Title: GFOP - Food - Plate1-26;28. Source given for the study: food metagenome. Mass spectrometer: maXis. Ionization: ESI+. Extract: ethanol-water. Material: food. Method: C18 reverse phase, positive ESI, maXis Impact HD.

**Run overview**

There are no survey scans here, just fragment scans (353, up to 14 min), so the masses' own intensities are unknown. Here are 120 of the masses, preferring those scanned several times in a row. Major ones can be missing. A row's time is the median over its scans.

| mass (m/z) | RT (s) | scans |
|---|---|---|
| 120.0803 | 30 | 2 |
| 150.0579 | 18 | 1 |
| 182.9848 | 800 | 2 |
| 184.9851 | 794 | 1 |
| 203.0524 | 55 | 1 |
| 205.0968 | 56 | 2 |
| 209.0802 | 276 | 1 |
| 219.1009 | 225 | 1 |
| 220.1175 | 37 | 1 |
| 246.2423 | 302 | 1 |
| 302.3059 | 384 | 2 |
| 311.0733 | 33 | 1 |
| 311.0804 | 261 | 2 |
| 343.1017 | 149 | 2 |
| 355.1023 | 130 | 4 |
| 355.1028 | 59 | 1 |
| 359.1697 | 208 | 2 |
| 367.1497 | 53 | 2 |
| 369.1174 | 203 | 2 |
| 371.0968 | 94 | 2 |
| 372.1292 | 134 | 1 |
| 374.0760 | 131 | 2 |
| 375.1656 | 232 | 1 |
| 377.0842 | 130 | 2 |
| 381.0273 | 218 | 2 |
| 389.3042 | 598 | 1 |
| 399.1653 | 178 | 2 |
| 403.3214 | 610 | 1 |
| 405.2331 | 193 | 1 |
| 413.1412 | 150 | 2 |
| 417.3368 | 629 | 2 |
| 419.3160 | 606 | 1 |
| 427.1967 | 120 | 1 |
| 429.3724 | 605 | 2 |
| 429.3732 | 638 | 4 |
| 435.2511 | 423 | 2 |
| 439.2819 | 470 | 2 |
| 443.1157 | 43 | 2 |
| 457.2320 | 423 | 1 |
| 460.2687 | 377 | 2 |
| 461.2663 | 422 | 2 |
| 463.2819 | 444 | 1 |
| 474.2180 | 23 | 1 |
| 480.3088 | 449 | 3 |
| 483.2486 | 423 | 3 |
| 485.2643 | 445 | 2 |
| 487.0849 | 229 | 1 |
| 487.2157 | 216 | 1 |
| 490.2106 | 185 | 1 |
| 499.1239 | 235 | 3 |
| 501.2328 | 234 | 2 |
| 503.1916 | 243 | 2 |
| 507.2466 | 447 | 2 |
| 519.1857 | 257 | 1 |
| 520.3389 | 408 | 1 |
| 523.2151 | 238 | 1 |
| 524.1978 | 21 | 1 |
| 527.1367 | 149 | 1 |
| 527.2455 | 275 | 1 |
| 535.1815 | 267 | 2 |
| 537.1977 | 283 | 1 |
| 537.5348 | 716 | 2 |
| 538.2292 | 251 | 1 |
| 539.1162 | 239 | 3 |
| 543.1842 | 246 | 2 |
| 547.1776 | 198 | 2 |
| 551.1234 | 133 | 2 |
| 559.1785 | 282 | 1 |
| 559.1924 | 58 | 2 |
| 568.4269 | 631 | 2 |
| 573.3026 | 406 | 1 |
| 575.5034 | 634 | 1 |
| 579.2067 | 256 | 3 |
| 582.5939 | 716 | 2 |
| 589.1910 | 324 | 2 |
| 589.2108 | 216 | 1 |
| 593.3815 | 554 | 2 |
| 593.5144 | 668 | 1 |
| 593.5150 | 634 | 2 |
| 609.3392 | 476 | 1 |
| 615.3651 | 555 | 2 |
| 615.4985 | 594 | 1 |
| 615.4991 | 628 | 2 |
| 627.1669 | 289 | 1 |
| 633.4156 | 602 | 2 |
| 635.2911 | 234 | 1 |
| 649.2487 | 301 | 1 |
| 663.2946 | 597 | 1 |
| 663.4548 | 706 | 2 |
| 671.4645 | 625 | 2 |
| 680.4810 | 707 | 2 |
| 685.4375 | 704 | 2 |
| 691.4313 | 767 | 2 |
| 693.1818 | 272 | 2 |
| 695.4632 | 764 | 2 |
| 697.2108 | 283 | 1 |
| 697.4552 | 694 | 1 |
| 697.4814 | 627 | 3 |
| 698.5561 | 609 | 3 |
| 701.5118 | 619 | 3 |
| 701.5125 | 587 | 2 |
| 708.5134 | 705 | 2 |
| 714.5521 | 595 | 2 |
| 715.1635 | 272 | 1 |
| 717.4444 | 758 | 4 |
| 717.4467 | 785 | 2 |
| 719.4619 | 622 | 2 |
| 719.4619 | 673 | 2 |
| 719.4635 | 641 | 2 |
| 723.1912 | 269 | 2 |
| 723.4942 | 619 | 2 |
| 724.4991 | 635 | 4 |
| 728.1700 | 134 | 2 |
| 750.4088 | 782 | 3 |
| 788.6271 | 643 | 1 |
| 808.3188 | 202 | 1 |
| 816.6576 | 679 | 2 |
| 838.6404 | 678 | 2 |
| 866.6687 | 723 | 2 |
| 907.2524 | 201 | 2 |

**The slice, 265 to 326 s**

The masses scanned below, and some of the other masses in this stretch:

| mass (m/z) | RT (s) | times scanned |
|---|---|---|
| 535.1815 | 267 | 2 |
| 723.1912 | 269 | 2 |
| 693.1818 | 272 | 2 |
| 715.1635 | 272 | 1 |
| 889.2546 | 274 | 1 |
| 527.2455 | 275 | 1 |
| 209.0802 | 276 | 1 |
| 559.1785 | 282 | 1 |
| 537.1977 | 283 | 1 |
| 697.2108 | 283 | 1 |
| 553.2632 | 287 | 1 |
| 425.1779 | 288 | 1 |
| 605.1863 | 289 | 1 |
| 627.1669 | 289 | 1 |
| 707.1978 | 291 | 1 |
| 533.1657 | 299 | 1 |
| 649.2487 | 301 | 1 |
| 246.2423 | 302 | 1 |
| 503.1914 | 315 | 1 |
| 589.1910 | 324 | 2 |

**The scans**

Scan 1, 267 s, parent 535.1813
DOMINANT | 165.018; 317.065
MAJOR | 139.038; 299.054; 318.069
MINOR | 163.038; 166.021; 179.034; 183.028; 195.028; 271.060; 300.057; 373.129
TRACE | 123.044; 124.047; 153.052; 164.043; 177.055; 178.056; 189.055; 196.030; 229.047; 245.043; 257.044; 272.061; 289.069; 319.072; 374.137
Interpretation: Likely formula C26H30O12 ([M+H]+, ion C26H31O12+). (p = 0.94)

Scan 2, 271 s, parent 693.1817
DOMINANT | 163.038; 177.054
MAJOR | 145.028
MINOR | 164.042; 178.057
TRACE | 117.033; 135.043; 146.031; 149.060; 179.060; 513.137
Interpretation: [M+H]+ of C35H32O15; a weak lead is COc1cc(C=CC(=O)OC2C(OC(=O)C=Cc3ccc(O)c(O)c3)CC(O)(C(=O)O)CC2OC(=O)C=Cc2ccc(O)c(O)c2)ccc1O or something close to it. (p = 0.53).
Ranked candidates for C35H32O15 [M+H]+:
COc1cc(C=CC(=O)OC2C(OC(=O)C=Cc3ccc(O)c(O)c3)CC(O)(C(=O)O)CC2OC(=O)C=Cc2ccc(O)c(O)c2)ccc1O 0.36
COc1cc(C=CC(=O)OC2CC(O)(C(=O)O)CC(OC(=O)C=Cc3ccc(O)c(O)c3)C2OC(=O)C=Cc2ccc(O)c(O)c2)ccc1O (in silico) 0.09
none of these 0.55

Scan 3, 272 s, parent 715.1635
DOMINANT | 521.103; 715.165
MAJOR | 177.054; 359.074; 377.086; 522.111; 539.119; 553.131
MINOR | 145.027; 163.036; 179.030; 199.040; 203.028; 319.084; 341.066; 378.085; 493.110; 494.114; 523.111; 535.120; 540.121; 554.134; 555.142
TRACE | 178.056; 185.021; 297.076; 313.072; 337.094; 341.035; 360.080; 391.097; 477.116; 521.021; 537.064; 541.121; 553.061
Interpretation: Elutes with scan 2, and together they fit one molecule, C35H32O15, as [M+H]+ there and [M+Na]+ here. That would make the ion C35H32NaO15+.
Ranked candidates for C35H32O15 [M+Na]+:
COc1cc(C=CC(=O)OC2C(OC(=O)C=Cc3ccc(O)c(O)c3)CC(O)(C(=O)O)CC2OC(=O)C=Cc2ccc(O)c(O)c2)ccc1O 0.10
COc1cc(C=CC(=O)OC2(C(=O)O)CC(O)C(OC(=O)C=Cc3ccc(O)c(O)c3)C(OC(=O)C=Cc3ccc(O)c(O)c3)C2)ccc1O (in silico) 0.08
COc1cc(C=CC(=O)OC2CC(O)(C(=O)O)CC(OC(=O)C=Cc3ccc(O)c(O)c3)C2OC(=O)C=Cc2ccc(O)c(O)c2)ccc1O (in silico) 0.04
none of these 0.78

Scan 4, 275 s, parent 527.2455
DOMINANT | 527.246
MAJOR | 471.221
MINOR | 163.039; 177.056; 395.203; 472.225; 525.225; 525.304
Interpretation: Mass differences fit C5H8O4 to 395.203. Likely formula C24H40O11 ([M+Na]+, ion C24H40NaO11+). This scan alone may not settle the call. (p = 0.86)

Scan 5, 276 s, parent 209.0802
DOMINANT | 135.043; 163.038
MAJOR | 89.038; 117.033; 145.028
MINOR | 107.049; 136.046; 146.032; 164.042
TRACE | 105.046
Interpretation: Putatively Ethyl caffeate (C11H12O4, [M+H]+): CCOC(=O)C=Cc1ccc(O)c(O)c1 Isomers are not excluded.

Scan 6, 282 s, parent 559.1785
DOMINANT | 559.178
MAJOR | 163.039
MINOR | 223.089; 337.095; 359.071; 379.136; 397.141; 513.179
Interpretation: The ion is C26H32NaO12+. Another ion of the same compound would help confirm this. (p = 0.93)

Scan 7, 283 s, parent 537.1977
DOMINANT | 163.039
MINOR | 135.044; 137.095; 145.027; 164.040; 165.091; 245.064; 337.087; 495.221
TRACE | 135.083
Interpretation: Likely formula C26H32O12 ([M+H]+, ion C26H33O12+). (p = 0.74)

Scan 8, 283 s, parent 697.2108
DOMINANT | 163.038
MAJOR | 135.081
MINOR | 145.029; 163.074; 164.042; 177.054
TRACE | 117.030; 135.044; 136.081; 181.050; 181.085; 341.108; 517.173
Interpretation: Ion formula probably C35H37O15+. Another ion of the same compound would help confirm this. (p = 0.65)

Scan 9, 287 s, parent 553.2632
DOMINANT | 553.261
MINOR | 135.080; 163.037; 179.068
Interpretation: Likely formula C26H42O11 ([M+Na]+, ion C26H42NaO11+). Another ion of the same compound would help confirm this. (p = 0.73)

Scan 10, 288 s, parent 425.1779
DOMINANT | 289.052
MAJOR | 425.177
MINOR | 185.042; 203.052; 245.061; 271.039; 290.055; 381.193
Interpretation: Likely formula C19H30O9 ([M+Na]+, ion C19H30NaO9+). (p = 0.98).
Ranked candidates for C19H30O9 [M+Na]+:
C=CC(C)(CCC=C(C)C)OC1OC(COC(=O)CC(=O)O)C(O)C(O)C1O 0.23
CC(C)=CCCC(C)=CCOC1OC(COC(=O)CC(=O)O)C(O)C(O)C1O 0.08
none of these 0.69

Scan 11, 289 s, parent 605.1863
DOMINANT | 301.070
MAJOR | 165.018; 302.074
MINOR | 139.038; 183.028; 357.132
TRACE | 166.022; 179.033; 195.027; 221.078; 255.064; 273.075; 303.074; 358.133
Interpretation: Ion formula probably C29H33O14+. (p = 0.64).
Ranked candidates for C29H32O14 [M+H]+:
CC(C)=CCc1c(OC2OC(COC(=O)CC(=O)O)C(O)C(O)C2O)cc(O)c2c1OC(c1ccc(O)cc1)C(O)C2=O 0.21
none of these 0.79

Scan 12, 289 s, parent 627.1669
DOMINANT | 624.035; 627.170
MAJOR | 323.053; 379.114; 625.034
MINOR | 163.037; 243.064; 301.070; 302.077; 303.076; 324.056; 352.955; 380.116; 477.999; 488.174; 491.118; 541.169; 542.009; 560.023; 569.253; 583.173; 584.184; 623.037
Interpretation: Mass differences fit CO2 to 583.173. Ion formula probably C29H32NaO14+.

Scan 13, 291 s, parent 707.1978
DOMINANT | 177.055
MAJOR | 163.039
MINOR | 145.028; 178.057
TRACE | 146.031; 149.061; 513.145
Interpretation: The ion is C36H35O15+. (p = 0.96)

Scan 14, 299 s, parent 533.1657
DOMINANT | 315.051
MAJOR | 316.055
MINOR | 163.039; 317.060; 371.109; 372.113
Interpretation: Likely formula C26H28O12 ([M+H]+, ion C26H29O12+). (p = 0.95) Class: Flavonoids.

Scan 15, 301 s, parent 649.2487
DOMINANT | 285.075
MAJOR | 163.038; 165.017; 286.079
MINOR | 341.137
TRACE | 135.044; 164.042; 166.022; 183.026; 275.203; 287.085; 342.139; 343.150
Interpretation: Ion formula probably C32H41O14+. (p = 0.89)

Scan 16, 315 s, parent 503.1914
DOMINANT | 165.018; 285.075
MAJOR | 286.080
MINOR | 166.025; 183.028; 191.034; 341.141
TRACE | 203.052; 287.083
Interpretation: Likely formula C26H30O10 ([M+H]+, ion C26H31O10+). (p = 0.90)

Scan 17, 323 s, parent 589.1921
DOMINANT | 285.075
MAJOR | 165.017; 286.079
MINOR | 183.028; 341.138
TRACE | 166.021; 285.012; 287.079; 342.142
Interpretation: Likely formula C29H32O13 ([M+H]+, ion C29H33O13+). (p = 0.88)

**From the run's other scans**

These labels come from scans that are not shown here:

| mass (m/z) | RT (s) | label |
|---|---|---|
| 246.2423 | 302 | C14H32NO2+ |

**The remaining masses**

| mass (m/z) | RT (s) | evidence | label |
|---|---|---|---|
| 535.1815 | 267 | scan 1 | probably C26H30O12 [M+H]+ |
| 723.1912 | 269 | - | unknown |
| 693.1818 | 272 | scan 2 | tentatively COc1cc(C=CC(=O)OC2C(OC(=O)C=Cc3ccc(O)c(O)c3)CC(O)(C(=O)O)CC2OC(=O)C=Cc2ccc(O)c(O)c2)ccc1O or an isomer, C35H32O15 [M+H]+ |
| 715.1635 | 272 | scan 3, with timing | probably [M+Na]+ of the molecule that gives 693.1818 (C35H32O15) |
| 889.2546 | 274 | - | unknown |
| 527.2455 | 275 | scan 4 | probably C24H40O11 [M+Na]+ |
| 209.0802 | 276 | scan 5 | putatively Ethyl caffeate, C11H12O4 [M+H]+ |
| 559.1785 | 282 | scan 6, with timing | probably [M+Na]+ of the molecule that gives 537.1977 (C26H32O12) |
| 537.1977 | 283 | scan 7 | probably C26H32O12 [M+H]+ |
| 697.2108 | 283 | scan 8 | tentatively C35H37O15+ |
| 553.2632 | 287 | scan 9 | probably C26H42O11 [M+Na]+ |
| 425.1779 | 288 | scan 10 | probably C19H30O9 [M+Na]+ |
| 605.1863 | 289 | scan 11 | tentatively C29H33O14+ |
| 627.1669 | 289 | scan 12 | tentatively C29H32NaO14+ |
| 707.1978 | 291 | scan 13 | C36H35O15+ |
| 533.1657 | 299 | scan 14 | probably C26H28O12 [M+H]+ |
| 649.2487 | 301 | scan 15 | tentatively C32H41O14+ |
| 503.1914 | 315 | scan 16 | probably C26H30O10 [M+H]+ |
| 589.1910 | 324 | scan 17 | probably C29H32O13 [M+H]+ |

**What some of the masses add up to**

- At 272 s, 2 masses probably come from one molecule, tentatively COc1cc(C=CC(=O)OC2C(OC(=O)C=Cc3ccc(O)c(O)c3)CC(O)(C(=O)O)CC2OC(=O)C=Cc2ccc(O)c(O)c2)ccc1O or an isomer (C35H32O15): 693.1818 [M+H]+ and 715.1635 [M+Na]+.
- At 283 s, 2 masses probably come from one molecule, C26H32O12: 537.1977 [M+H]+ and 559.1785 [M+Na]+.